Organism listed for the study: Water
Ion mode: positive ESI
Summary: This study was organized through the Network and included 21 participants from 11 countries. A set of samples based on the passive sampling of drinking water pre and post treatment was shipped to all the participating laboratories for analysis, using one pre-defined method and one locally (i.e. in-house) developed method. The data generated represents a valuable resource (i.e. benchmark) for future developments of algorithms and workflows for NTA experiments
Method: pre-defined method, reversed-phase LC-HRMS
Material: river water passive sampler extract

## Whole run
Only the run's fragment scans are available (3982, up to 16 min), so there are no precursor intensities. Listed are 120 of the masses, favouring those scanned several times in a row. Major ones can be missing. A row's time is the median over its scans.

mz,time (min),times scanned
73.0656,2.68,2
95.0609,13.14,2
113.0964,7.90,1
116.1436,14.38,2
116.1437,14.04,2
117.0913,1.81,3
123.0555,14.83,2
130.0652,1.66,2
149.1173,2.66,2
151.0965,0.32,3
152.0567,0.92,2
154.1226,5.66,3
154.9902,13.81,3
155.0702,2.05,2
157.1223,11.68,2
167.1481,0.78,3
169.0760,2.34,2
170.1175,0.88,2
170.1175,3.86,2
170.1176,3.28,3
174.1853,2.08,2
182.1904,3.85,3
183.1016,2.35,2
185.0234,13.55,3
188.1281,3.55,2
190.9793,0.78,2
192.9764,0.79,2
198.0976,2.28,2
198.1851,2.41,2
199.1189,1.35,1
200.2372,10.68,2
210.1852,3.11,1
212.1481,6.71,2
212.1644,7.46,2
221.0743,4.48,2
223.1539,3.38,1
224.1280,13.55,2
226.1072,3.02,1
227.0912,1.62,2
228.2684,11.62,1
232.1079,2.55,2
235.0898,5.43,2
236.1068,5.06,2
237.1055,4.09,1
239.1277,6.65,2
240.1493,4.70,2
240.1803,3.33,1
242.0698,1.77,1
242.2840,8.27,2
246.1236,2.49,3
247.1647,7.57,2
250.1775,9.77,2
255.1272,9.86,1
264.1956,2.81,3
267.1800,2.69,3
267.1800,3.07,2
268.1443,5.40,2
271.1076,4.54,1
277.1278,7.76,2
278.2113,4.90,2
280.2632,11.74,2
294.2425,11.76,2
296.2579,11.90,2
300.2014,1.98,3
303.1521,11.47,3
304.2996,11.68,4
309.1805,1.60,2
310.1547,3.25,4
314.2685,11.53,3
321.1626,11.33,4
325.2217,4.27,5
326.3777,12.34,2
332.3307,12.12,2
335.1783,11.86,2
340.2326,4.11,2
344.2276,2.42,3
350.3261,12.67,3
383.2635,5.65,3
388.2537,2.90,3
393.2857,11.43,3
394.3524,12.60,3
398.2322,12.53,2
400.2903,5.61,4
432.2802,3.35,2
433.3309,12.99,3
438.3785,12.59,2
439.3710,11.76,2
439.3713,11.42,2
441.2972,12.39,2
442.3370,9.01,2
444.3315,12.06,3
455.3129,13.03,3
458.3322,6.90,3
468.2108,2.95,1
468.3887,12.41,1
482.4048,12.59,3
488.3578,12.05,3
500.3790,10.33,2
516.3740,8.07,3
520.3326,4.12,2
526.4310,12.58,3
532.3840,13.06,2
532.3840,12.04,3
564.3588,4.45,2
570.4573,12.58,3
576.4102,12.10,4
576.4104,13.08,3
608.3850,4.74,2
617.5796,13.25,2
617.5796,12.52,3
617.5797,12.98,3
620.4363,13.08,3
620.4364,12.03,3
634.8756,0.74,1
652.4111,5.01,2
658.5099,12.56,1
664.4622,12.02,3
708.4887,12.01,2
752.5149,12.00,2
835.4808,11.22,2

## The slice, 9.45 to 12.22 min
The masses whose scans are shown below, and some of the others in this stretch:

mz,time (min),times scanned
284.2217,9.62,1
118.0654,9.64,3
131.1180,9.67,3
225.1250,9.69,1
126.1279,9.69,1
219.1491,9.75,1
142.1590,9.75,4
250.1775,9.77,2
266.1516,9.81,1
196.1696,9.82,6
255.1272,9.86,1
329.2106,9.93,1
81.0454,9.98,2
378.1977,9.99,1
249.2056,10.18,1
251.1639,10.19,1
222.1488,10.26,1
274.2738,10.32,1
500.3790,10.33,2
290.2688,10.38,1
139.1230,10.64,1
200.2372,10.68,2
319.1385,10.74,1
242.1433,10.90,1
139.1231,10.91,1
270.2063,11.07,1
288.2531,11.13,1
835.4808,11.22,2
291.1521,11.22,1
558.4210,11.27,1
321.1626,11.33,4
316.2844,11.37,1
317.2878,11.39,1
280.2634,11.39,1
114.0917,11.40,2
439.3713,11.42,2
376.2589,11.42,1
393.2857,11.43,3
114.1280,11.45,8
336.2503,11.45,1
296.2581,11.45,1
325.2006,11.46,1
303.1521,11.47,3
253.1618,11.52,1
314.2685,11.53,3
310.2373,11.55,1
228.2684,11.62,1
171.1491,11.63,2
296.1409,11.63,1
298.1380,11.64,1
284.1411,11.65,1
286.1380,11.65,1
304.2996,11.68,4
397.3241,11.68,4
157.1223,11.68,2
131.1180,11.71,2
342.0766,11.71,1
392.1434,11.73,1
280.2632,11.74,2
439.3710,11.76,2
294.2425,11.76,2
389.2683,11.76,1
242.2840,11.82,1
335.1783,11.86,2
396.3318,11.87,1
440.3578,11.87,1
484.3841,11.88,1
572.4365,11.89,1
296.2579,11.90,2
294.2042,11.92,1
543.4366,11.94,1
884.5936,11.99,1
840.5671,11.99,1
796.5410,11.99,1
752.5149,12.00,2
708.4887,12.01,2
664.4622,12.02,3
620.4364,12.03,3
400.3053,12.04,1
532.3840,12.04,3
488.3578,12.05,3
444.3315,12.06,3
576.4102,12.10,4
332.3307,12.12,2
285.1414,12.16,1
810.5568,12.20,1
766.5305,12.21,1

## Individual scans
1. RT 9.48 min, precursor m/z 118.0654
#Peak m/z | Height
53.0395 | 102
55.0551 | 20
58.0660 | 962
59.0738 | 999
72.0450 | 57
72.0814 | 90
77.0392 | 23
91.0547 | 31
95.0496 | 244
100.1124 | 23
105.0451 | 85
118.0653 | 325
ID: Composition C8H8N+; not identified further.

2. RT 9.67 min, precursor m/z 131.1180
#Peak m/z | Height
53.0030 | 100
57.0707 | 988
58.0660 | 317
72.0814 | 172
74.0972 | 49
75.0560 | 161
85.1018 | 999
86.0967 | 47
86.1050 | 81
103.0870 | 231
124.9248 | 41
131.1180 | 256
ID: Ion C6H15N2O+, likely [M+H]+ of C6H14N2O; structure open.
Possible structures for C6H14N2O [M+H]+ (probability):
- N-butyl-N-ethylnitrous amide, CCCCN(CC)N=O (31%)
- not listed (69%)
Peak assignments:
- 53.0030 C3HO+
- 57.0707 C4H9+ (loss of C2H6N2O)
- 58.0660 C3H8N+ (loss of C3H7NO)
- 72.0814 C4H10N+ (loss of C2H5NO)
- 74.0972 C4H12N+ (loss of C2H3NO)
- 75.0560 C2H7N2O+ (loss of C4H8)
- 86.0967 C5H12N+ (loss of CH3NO)
- 103.0870 C4H11N2O+ (loss of C2H4)
- 131.1180 C6H15N2O+ (precursor)

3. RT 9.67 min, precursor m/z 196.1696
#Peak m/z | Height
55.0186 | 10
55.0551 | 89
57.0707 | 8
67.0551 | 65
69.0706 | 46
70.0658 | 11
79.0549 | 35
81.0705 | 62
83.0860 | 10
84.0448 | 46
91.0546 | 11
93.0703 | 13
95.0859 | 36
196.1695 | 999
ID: Ion C12H22NO+, likely [M+H]+ of C12H21NO; structure open.
Possible structures for C12H21NO [M+H]+ (probability):
- 5-[(E)-oct-1-enyl]pyrrolidin-2-one, CCCCCCC=CC1CCC(=O)N1 (17%)
- not listed (83%)
Peak assignments:
- 55.0186 C3H3O+
- 55.0551 C4H7+
- 57.0707 C4H9+
- 67.0551 C5H7+
- 69.0706 C5H9+
- 70.0658 C4H8N+
- 79.0549 C6H7+
- 81.0705 C6H9+
- 83.0860 C6H11+
- 84.0448 C4H6NO+
- 91.0546 C7H7+
- 93.0703 C7H9+
- 95.0859 C7H11+
- 196.1695 C12H22NO+ (precursor)

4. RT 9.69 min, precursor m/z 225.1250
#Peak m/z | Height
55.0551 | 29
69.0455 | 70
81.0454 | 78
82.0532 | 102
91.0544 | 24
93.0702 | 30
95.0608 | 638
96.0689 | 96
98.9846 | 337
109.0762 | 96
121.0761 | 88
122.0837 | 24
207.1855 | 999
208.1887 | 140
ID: Ion C9H22O4P+, likely [M+H]+ of C9H21O4P; structure open.

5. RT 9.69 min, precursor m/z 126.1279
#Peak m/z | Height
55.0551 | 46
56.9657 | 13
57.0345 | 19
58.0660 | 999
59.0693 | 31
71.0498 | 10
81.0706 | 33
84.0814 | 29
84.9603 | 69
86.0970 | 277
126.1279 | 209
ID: Tentative composition C8H16N+.
Peak assignments:
- 55.0551 C4H7+ (loss of C4H9N)
- 58.0660 C3H8N+ (loss of C5H8)
- 86.0970 C5H12N+ (loss of C3H4)
- 126.1279 C8H16N+ (precursor)

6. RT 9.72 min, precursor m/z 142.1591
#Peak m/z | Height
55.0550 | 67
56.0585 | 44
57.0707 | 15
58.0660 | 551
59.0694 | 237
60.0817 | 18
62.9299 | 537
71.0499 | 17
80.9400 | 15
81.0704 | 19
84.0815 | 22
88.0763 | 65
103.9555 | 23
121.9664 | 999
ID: Composition C9H20N+; not identified further. A better scan would help confirm this. Much of the strong signal is not assigned to this ion.

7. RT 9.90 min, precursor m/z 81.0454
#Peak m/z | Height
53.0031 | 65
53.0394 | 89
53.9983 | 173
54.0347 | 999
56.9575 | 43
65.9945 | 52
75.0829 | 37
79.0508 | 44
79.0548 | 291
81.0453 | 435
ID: Neutral losses: HCN to 54.0347.

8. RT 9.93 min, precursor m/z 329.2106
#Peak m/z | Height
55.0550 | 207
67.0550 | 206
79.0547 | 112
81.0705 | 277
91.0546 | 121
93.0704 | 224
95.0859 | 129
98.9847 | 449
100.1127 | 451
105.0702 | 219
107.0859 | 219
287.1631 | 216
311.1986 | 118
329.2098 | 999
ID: Small ions: 107.0859 C8H11+, 105.0702 C8H9+, 100.1127 C6H14N+, 95.0859 C7H11+, 93.0704 C7H9+, 91.0546 C7H7+, 81.0705 C6H9+, 79.0547 C6H7+.

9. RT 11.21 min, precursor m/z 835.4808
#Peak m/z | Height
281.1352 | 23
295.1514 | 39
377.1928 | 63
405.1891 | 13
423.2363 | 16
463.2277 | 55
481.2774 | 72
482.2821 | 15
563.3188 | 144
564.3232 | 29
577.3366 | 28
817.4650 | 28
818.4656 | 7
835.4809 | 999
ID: Tentative composition C43H72NaO14+.
Peak assignments:
- 295.1514 C14H24NaO5+
- 405.1891 C20H30NaO7+
- 423.2363 C21H36NaO7+
- 481.2774 C24H42NaO8+
- 563.3188 C29H48NaO9+
- 577.3366 C30H50NaO9+
- 835.4809 C43H72NaO14+ (precursor)

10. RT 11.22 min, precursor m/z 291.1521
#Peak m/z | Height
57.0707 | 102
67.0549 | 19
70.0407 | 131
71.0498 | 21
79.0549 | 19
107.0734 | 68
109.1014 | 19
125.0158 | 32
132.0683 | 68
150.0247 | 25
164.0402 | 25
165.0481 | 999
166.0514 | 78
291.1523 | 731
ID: Candidate ion formulas, none certain: C16H23N2OS+, score 0.52. Top candidate: [M+H]+ of C16H22N2OS. Assuming C16H23N2OS+: assigned product ions: 165.0481 C8H9N2S+, 57.0707 C4H9+.

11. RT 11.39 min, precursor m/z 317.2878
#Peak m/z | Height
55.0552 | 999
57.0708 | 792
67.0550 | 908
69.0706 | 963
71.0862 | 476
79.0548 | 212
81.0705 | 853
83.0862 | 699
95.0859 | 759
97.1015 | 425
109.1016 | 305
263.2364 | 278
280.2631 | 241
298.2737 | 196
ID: Ion C18H38NO3+, likely [M+NH4]+ of C18H34O3; structure open. What was isolated is the M+1 isotope of that ion.

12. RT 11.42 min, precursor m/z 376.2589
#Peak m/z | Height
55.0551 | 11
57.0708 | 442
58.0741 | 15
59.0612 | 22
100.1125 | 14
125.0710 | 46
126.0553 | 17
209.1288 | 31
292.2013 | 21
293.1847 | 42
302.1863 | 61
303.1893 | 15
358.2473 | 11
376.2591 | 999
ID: [M+H]+ of C21H33N3O3; a weak lead is CC(C)(C)C(=O)Nc1cc(NC(=O)C(C)(C)C)cc(NC(=O)C(C)(C)C)c1 or something close to it.
Possible structures for C21H33N3O3 [M+H]+ (probability):
- CC(C)(C)C(=O)Nc1cc(NC(=O)C(C)(C)C)cc(NC(=O)C(C)(C)C)c1 (39%)
- CC(C)CC(=O)Nc1cc(NC(=O)C(C)(C)C)cc(NC(=O)C(C)(C)C)c1 (5%)
- N-[3,5-bis(2-methylbutanoylamino)phenyl]-2-methylbutanamide, CCC(C)C(=O)Nc1cc(NC(=O)C(C)CC)cc(NC(=O)C(C)CC)c1 (4%)
- not listed (52%)
Peak assignments:
- 57.0708 C4H9+
- 59.0612 C2H7N2+
- 125.0710 C6H9N2O+
- 209.1288 C11H17N2O2+
- 302.1863 C17H24N3O2+ (loss of C4H10O)
- 376.2591 C21H34N3O3+ (precursor)

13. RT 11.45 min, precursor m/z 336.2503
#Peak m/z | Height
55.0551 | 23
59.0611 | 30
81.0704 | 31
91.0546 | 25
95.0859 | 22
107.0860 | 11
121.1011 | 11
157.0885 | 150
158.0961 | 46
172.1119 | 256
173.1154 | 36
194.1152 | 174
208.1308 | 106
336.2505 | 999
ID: Composition C18H35NNaO3+; not identified further. This ion alone may not settle the call.

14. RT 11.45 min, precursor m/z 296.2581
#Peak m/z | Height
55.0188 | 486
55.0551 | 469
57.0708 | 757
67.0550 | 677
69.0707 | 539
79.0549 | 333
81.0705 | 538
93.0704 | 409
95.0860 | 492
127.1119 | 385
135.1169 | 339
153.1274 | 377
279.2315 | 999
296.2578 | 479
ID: Composition C18H34NO2+; not identified further.
Peak assignments:
- 55.0188 C3H3O+
- 55.0551 C4H7+
- 57.0708 C4H9+
- 67.0550 C5H7+
- 69.0707 C5H9+
- 79.0549 C6H7+
- 81.0705 C6H9+
- 93.0704 C7H9+
- 95.0860 C7H11+
- 127.1119 C8H15O+
- 135.1169 C10H15+
- 153.1274 C10H17O+
- 296.2578 C18H34NO2+ (precursor)

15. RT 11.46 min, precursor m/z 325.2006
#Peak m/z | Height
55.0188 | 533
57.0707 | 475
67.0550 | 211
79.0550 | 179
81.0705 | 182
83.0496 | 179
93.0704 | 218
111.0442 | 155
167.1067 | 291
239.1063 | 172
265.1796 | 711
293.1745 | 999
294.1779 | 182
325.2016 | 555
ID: Ion C18H29O5+, likely [M+H]+ of C18H28O5; structure open.
Peak assignments:
- 55.0188 C3H3O+
- 57.0707 C4H9+
- 67.0550 C5H7+
- 79.0550 C6H7+
- 81.0705 C6H9+
- 83.0496 C5H7O+
- 93.0704 C7H9+
- 111.0442 C6H7O2+
- 167.1067 C10H15O2+
- 265.1796 C16H25O3+ (loss of C2H4O2)
- 293.1745 C17H25O4+ (loss of CH4O)
- 325.2016 C18H29O5+ (precursor)

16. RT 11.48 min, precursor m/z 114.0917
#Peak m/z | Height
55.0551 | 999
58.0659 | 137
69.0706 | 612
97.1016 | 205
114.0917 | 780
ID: [M+H]+ of C6H11NO, probably Caprolactam, OC1=NCCCCC1.
Possible structures for C6H11NO [M+H]+ (probability):
- Caprolactam, OC1=NCCCCC1 (78%)
- not listed (22%)
Peak assignments:
- 55.0551 C4H7+ (loss of C2H5NO)
- 58.0659 C3H8N+ (loss of C3H4O)
- 69.0706 C5H9+ (loss of CH3NO)
- 114.0917 C6H12NO+ (precursor)

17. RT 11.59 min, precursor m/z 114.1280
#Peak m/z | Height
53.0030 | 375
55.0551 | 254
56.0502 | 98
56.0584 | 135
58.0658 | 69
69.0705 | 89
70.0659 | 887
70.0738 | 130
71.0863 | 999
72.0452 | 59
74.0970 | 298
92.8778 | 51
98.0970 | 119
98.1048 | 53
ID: Tentative composition C7H16N+.
Peak assignments:
- 55.0551 C4H7+ (loss of C3H9N)
- 56.0502 C3H6N+ (loss of C4H10)
- 58.0658 C3H8N+ (loss of C4H8)
- 69.0705 C5H9+ (loss of C2H7N)
- 70.0659 C4H8N+ (loss of C3H8)
- 71.0863 C5H11+ (loss of C2H5N)
- 74.0970 C4H12N+ (loss of C3H4)
- 98.0970 C6H12N+ (loss of CH4)

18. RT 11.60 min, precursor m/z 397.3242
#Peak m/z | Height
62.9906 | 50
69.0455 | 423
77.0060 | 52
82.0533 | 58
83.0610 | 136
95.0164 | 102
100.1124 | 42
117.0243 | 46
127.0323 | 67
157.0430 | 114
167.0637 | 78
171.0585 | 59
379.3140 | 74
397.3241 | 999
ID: Neutral losses: H2O to 379.3140. Small ions: 100.1124 C6H14N+, 83.0610 C4H7N2+.

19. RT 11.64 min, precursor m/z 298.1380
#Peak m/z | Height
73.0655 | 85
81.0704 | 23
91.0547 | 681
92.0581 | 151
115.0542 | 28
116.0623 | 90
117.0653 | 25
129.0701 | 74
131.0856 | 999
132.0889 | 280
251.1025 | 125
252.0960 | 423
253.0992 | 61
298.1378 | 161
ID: Composition C16H23ClNO2+; not identified further. What was isolated is the M+2 isotope of that ion.

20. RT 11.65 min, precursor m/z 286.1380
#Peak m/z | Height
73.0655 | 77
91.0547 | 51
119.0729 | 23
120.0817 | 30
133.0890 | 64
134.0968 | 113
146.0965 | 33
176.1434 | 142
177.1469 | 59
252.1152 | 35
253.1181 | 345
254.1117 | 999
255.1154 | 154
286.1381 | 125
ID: Tentative composition C15H23ClNO2+. What was isolated is the M+2 isotope of that ion.

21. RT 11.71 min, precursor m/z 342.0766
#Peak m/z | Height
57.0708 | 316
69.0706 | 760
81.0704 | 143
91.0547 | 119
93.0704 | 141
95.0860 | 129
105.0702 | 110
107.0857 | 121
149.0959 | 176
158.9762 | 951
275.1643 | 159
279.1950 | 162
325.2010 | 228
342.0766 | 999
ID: Tentatively Propiconazole, CCCC1COC(Cn2cncn2)(c2ccc(Cl)cc2Cl)O1 (C15H17Cl2N3O2, [M+H]+).
Possible structures for C15H17Cl2N3O2 [M+H]+ (probability):
- Propiconazole, CCCC1COC(Cn2cncn2)(c2ccc(Cl)cc2Cl)O1 (56%)
- not listed (44%)
Peak assignments:
- 57.0708 C4H9+
- 69.0706 C5H9+
- 81.0704 C6H9+
- 91.0547 C7H7+
- 93.0704 C7H9+
- 95.0860 C7H11+
- 105.0702 C8H9+
- 107.0857 C8H11+
- 149.0959 C10H13O+
- 158.9762 C7H5Cl2+
- 342.0766 C15H18Cl2N3O2+ (precursor)

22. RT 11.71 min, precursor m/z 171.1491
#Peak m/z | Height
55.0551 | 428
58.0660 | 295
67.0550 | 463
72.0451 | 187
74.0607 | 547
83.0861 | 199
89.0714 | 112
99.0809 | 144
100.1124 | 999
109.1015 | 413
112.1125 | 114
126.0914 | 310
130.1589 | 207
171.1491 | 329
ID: Ion C9H19N2O+, likely [M+H]+ of C9H18N2O; structure open.
Peak assignments:
- 55.0551 C4H7+
- 58.0660 C3H8N+
- 67.0550 C5H7+
- 72.0451 C3H6NO+ (loss of C6H13N)
- 74.0607 C3H8NO+ (loss of C6H11N)
- 83.0861 C6H11+ (loss of C3H8N2O)
- 89.0714 C3H9N2O+ (loss of C6H10)
- 99.0809 C6H11O+ (loss of C3H8N2)
- 100.1124 C6H14N+ (loss of C3H5NO)
- 109.1015 C8H13+ (loss of CH6N2O)
- 112.1125 C7H14N+ (loss of C2H5NO)
- 126.0914 C7H12NO+ (loss of C2H7N)
- 171.1491 C9H19N2O+ (precursor)

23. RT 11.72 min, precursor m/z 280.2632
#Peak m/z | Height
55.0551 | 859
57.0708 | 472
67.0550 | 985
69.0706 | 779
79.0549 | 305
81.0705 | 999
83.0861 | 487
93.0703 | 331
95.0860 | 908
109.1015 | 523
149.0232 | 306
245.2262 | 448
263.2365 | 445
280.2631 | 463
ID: A weak lead: FA 18:2 amide, C18H33NO, [M+H]+.
Peak assignments:
- 55.0551 C4H7+
- 57.0708 C4H9+
- 67.0550 C5H7+
- 69.0706 C5H9+
- 79.0549 C6H7+
- 81.0705 C6H9+
- 83.0861 C6H11+
- 93.0703 C7H9+
- 95.0860 C7H11+
- 109.1015 C8H13+
- 245.2262 C18H29+ (loss of H2O + NH3)
- 280.2631 C18H34NO+ (precursor)

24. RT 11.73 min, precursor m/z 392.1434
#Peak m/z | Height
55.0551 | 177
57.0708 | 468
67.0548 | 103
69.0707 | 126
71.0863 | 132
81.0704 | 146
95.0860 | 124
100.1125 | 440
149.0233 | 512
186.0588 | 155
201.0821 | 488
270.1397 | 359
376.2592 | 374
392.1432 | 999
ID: Small ions: 149.0233 C8H5O3+, 100.1125 C6H14N+, 95.0860 C7H11+, 81.0704 C6H9+, 67.0548 C5H7+.

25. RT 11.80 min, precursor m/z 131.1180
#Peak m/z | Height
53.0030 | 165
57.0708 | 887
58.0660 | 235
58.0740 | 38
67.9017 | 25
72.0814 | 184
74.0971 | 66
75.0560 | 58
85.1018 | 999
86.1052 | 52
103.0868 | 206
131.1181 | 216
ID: Ion C6H15N2O+, likely [M+H]+ of C6H14N2O; structure open.
Possible structures for C6H14N2O [M+H]+ (probability):
- N-butyl-N-ethylnitrous amide, CCCCN(CC)N=O (31%)
- not listed (69%)
Peak assignments:
- 53.0030 C3HO+
- 57.0708 C4H9+ (loss of C2H6N2O)
- 58.0660 C3H8N+ (loss of C3H7NO)
- 72.0814 C4H10N+ (loss of C2H5NO)
- 74.0971 C4H12N+ (loss of C2H3NO)
- 75.0560 C2H7N2O+ (loss of C4H8)
- 103.0868 C4H11N2O+ (loss of C2H4)
- 131.1181 C6H15N2O+ (precursor)

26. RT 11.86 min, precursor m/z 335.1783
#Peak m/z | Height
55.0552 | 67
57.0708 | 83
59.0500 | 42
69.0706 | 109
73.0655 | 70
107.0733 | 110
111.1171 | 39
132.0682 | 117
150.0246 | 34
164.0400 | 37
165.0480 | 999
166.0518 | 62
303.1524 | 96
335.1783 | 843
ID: Ion C18H27N2O2S+, likely [M+H]+ of C18H26N2O2S; structure open.
Peak assignments:
- 55.0552 C4H7+
- 57.0708 C4H9+
- 59.0500 C3H7O+
- 69.0706 C5H9+
- 73.0655 C4H9O+
- 107.0733 C7H9N+•
- 132.0682 C8H8N2+•
- 165.0480 C8H9N2S+
- 303.1524 C17H23N2OS+ (loss of CH4O)
- 335.1783 C18H27N2O2S+ (precursor)

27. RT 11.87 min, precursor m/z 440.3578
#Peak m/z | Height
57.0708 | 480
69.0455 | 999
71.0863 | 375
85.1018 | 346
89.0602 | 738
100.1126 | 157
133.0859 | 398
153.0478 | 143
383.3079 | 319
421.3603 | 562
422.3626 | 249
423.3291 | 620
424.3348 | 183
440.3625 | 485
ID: Ion C22H50NO7+, likely [M+NH4]+ of C22H46O7; structure open.

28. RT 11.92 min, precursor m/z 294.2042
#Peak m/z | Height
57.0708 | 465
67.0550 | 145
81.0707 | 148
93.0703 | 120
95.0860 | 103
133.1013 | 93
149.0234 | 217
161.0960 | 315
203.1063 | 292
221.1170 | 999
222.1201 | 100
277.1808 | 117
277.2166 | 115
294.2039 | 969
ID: Small ions: 95.0860 C7H11+, 93.0703 C7H9+.

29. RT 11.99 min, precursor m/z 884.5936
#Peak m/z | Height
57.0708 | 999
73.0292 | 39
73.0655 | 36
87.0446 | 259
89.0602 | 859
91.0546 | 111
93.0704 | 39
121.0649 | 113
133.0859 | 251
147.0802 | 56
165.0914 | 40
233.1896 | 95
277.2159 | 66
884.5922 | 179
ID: Tentatively CC(C)(C)CC(C)(C)c1ccc(OCCOCCOCCOCCOCCOCCOCCOCCOCCOCCOCCOCCOCCOCCOCCO)cc1 (C44H82O16, [M+NH4]+).
Possible structures for C44H82O16 [M+NH4]+ (probability):
- CC(C)(C)CC(C)(C)c1ccc(OCCOCCOCCOCCOCCOCCOCCOCCOCCOCCOCCOCCOCCOCCOCCO)cc1 (62%)
- not listed (38%)
Peak assignments:
- 57.0708 C4H9+
- 87.0446 C4H7O2+
- 89.0602 C4H9O2+
- 91.0546 C7H7+
- 121.0649 C8H9O+
- 133.0859 C6H13O3+
- 147.0802 C10H11O+
- 233.1896 C16H25O+
- 277.2159 C18H29O2+
- 884.5922 C44H86NO16+ (precursor)

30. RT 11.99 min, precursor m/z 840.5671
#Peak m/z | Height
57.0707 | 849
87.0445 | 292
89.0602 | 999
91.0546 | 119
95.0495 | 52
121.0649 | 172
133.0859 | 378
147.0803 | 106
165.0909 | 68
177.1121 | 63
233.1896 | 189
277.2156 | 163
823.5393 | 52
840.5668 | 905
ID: [M+NH4]+ of C42H78O15, probably Triton X-100.14, CC(C)(C)CC(C)(C)c1ccc(OCCOCCOCCOCCOCCOCCOCCOCCOCCOCCOCCOCCOCCOCCO)cc1. Class: Benzene and substituted derivatives.
Possible structures for C42H78O15 [M+NH4]+ (probability):
- Triton X-100.14, CC(C)(C)CC(C)(C)c1ccc(OCCOCCOCCOCCOCCOCCOCCOCCOCCOCCOCCOCCOCCOCCO)cc1 (75%)
- CCCCCCCCc1ccc(OCCOCCOCCOCCOCCOCCOCCOCCOCCOCCOCCOCCOCCOCCO)cc1 (3%)
- not listed (22%)
Peak assignments:
- 57.0707 C4H9+
- 87.0445 C4H7O2+
- 89.0602 C4H9O2+
- 91.0546 C7H7+
- 95.0495 C6H7O+
- 121.0649 C8H9O+
- 133.0859 C6H13O3+
- 147.0803 C10H11O+
- 165.0909 C10H13O2+
- 177.1121 C8H17O4+
- 233.1896 C16H25O+
- 840.5668 C42H82NO15+ (precursor)

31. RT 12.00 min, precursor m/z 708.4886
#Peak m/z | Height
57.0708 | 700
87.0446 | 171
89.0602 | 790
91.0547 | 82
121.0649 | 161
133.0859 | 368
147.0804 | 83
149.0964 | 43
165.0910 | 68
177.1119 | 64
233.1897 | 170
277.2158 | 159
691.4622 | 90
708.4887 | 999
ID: [M+NH4]+ of C36H66O12, probably Octoxynol-11, CC(C)(C)CC(C)(C)c1ccc(OCCOCCOCCOCCOCCOCCOCCOCCOCCOCCOCCO)cc1.
Possible structures for C36H66O12 [M+NH4]+ (probability):
- Octoxynol-11, CC(C)(C)CC(C)(C)c1ccc(OCCOCCOCCOCCOCCOCCOCCOCCOCCOCCOCCO)cc1 (75%)
- CCCCCCCCc1ccc(OCCOCCOCCOCCOCCOCCOCCOCCOCCOCCOCCO)cc1 (3%)
- not listed (22%)
Peak assignments:
- 57.0708 C4H9+
- 87.0446 C4H7O2+
- 89.0602 C4H9O2+
- 91.0547 C7H7+
- 121.0649 C8H9O+
- 133.0859 C6H13O3+
- 147.0804 C10H11O+
- 149.0964 C10H13O+
- 165.0910 C10H13O2+
- 177.1119 C8H17O4+
- 233.1897 C16H25O+
- 708.4887 C36H70NO12+ (precursor)

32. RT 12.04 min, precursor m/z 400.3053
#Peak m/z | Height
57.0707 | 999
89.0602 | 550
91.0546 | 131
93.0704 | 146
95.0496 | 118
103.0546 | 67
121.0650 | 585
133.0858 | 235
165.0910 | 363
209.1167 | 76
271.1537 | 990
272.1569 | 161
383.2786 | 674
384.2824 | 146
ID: [M+NH4]+ of C22H38O5, probably Triton X-45(n=4), CC(C)(C)CC(C)(C)c1ccc(OCCOCCOCCOCCO)cc1.
Possible structures for C22H38O5 [M+NH4]+ (probability):
- Triton X-45(n=4), CC(C)(C)CC(C)(C)c1ccc(OCCOCCOCCOCCO)cc1 (78%)
- not listed (22%)
Peak assignments:
- 57.0707 C4H9+
- 91.0546 C7H7+
- 93.0704 C7H9+
- 95.0496 C6H7O+
- 103.0546 C8H7+
- 121.0650 C8H9O+
- 165.0910 C10H13O2+
- 209.1167 C12H17O3+
- 271.1537 C14H23O5+

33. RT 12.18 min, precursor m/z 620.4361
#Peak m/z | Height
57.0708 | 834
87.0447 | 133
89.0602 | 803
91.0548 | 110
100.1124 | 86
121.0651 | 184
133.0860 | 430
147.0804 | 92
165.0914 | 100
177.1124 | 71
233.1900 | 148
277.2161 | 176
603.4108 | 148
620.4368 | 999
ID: Ion C32H62NO10+, likely [M+NH4]+ of C32H58O10; structure open.
Possible structures for C32H58O10 [M+NH4]+ (probability):
- Igepal CA, CC(C)(C)CC(C)(C)c1ccc(OCCOCCOCCOCCOCCOCCOCCOCCOCCO)cc1 (20%)
- CCCCCCCCc1ccc(OCCOCCOCCOCCOCCOCCOCCOCCOCCO)cc1 (16%)
- not listed (64%)
Peak assignments:
- 57.0708 C4H9+
- 87.0447 C4H7O2+
- 89.0602 C4H9O2+
- 91.0548 C7H7+
- 121.0651 C8H9O+
- 133.0860 C6H13O3+
- 147.0804 C10H11O+
- 165.0914 C10H13O2+
- 177.1124 C8H17O4+
- 233.1900 C16H25O+
- 277.2161 C18H29O2+
- 603.4108 C32H59O10+ (loss of NH3)
- 620.4368 C32H62NO10+ (precursor)

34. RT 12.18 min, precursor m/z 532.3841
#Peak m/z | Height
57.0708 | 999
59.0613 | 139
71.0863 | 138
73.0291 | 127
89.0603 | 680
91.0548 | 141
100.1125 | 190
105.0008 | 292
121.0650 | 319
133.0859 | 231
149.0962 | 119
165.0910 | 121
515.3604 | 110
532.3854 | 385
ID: Ion C28H54NO8+, likely [M+NH4]+ of C28H50O8; structure open.
Possible structures for C28H50O8 [M+NH4]+ (probability):
- CC(C)(C)CC(C)(C)c1ccc(OCCOCCOCCOCCOCCOCCOCCO)cc1 (45%)
- CCCCCCCCc1ccc(OCCOCCOCCOCCOCCOCCOCCO)cc1 (8%)
- not listed (47%)
Peak assignments:
- 57.0708 C4H9+
- 71.0863 C5H11+
- 73.0291 C3H5O2+
- 91.0548 C7H7+
- 121.0650 C8H9O+
- 149.0962 C10H13O+
- 165.0910 C10H13O2+
- 515.3604 C28H51O8+ (loss of NH3)
- 532.3854 C28H54NO8+ (precursor)

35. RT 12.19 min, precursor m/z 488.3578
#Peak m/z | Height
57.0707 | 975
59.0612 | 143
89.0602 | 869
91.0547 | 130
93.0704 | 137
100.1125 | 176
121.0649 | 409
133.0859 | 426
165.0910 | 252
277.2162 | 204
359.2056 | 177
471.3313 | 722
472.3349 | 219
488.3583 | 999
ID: [M+NH4]+ of C26H46O7, probably CC(C)(C)CC(C)(C)c1ccc(OCCOCCOCCOCCOCCOCCO)cc1. Class: Benzene and substituted derivatives.
Possible structures for C26H46O7 [M+NH4]+ (probability):
- CC(C)(C)CC(C)(C)c1ccc(OCCOCCOCCOCCOCCOCCO)cc1 (75%)
- not listed (25%)
Peak assignments:
- 57.0707 C4H9+
- 91.0547 C7H7+
- 93.0704 C7H9+
- 121.0649 C8H9O+
- 165.0910 C10H13O2+
- 488.3583 C26H50NO7+ (precursor)

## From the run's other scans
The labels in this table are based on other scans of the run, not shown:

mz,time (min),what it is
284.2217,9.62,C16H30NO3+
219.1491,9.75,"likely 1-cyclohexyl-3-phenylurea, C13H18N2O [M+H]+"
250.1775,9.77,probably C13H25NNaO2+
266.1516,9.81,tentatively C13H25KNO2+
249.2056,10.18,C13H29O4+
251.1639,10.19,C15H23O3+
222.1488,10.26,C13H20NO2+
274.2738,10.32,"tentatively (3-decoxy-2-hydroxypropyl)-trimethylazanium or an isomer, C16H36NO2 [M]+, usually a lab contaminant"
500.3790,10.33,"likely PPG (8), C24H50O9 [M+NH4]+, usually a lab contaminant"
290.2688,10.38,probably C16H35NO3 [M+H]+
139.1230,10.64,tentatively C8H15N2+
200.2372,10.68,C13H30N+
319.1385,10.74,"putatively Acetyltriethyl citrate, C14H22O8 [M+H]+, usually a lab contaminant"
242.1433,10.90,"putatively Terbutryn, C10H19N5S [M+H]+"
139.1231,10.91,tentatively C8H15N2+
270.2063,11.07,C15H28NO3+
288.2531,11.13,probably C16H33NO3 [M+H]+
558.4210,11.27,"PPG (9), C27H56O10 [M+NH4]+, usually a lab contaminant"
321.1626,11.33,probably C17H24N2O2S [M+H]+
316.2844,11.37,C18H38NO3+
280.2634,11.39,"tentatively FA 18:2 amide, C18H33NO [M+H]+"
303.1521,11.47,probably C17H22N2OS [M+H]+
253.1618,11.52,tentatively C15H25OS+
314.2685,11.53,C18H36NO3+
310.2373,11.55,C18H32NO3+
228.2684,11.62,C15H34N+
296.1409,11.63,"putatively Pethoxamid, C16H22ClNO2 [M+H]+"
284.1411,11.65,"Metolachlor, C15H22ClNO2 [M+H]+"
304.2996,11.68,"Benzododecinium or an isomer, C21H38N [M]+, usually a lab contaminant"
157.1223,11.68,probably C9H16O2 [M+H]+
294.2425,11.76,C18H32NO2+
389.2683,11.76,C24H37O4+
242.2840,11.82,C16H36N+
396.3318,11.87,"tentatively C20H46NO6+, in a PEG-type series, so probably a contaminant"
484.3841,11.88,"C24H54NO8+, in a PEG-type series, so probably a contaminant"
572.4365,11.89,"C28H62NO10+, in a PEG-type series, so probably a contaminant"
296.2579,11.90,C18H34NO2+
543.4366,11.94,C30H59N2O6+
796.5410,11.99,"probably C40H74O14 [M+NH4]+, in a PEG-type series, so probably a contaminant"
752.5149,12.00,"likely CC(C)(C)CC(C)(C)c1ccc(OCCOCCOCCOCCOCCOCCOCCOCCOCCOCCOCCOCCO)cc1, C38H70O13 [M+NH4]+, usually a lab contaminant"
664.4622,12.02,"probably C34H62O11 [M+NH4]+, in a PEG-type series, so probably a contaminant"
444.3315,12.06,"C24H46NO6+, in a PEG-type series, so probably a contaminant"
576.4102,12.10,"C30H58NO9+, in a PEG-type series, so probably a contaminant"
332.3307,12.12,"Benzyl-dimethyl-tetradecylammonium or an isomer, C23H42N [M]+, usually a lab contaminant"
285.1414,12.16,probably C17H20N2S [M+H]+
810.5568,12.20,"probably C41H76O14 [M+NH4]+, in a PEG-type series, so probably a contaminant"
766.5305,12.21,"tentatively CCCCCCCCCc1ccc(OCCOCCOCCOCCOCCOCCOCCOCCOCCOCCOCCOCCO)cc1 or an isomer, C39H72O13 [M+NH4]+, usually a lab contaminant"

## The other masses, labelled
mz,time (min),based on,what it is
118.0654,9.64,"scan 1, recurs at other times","probably C8H8N+ (perhaps background, or a peak's tail)"
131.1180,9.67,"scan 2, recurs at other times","probably C6H14N2O [M+H]+ (perhaps background, or a peak's tail)"
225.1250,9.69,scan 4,probably C9H21O4P [M+H]+
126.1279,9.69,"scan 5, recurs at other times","tentatively C8H16N+ (perhaps background, or a peak's tail)"
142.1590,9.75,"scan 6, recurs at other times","probably C9H20N+ (the spectrum may be mixed) (perhaps background, or a peak's tail)"
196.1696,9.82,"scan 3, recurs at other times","probably C12H21NO [M+H]+ (perhaps background, or a peak's tail)"
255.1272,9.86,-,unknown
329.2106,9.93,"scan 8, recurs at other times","unknown (perhaps background, or a peak's tail)"
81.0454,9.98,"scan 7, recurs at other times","unknown (perhaps background, or a peak's tail)"
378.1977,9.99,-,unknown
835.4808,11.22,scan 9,tentatively C43H72NaO14+
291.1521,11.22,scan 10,unknown
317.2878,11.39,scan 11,perhaps an isotope peak of C18H38NO3+
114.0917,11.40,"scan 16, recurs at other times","likely Caprolactam, C6H11NO [M+H]+, usually a lab contaminant (perhaps background, or a peak's tail)"
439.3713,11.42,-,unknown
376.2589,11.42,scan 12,"tentatively CC(C)(C)C(=O)Nc1cc(NC(=O)C(C)(C)C)cc(NC(=O)C(C)(C)C)c1 or an isomer, C21H33N3O3 [M+H]+, usually a lab contaminant"
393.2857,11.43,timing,"probably [M+NH4]+ of the molecule that gives 376.2589 (C21H33N3O3), usually a lab contaminant"
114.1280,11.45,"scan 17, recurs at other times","tentatively C7H16N+ (perhaps background, or a peak's tail)"
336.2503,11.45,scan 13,probably C18H35NNaO3+
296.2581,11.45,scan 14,C18H34NO2+
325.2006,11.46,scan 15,probably C18H28O5 [M+H]+
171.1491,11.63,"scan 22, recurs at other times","probably C9H18N2O [M+H]+ (perhaps background, or a peak's tail)"
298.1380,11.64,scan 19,perhaps an isotope peak of C16H23ClNO2+
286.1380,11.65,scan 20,perhaps an isotope peak of C15H23ClNO2+
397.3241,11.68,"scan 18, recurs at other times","unknown (perhaps background, or a peak's tail)"
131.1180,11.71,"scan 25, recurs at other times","probably C6H14N2O [M+H]+ (perhaps background, or a peak's tail)"
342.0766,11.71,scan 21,"tentatively Propiconazole, C15H17Cl2N3O2 [M+H]+"
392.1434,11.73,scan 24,unknown
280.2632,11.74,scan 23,"tentatively FA 18:2 amide, C18H33NO [M+H]+"
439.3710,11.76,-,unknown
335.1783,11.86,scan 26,probably C18H26N2O2S [M+H]+
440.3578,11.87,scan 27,"probably C22H46O7 [M+NH4]+, in a PEG-type series, so probably a contaminant"
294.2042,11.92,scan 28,unknown
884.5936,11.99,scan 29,"tentatively CC(C)(C)CC(C)(C)c1ccc(OCCOCCOCCOCCOCCOCCOCCOCCOCCOCCOCCOCCOCCOCCOCCO)cc1, C44H82O16 [M+NH4]+, usually a lab contaminant"
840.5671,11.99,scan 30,"likely Triton X-100.14, C42H78O15 [M+NH4]+, usually a lab contaminant"
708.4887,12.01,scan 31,"likely Octoxynol-11, C36H66O12 [M+NH4]+, usually a lab contaminant"
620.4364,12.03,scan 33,"probably C32H58O10 [M+NH4]+, in a PEG-type series, so probably a contaminant"
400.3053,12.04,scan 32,"likely Triton X-45(n=4), C22H38O5 [M+NH4]+, usually a lab contaminant"
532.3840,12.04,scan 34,"probably C28H50O8 [M+NH4]+, in a PEG-type series, so probably a contaminant"
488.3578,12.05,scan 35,"likely CC(C)(C)CC(C)(C)c1ccc(OCCOCCOCCOCCOCCOCCO)cc1, C26H46O7 [M+NH4]+, usually a lab contaminant"

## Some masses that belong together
- At 11.42 min, 2 masses probably come from one molecule, tentatively CC(C)(C)C(=O)Nc1cc(NC(=O)C(C)(C)C)cc(NC(=O)C(C)(C)C)c1 or an isomer (C21H33N3O3), usually a lab contaminant: 376.2589 [M+H]+ and 393.2857 [M+NH4]+.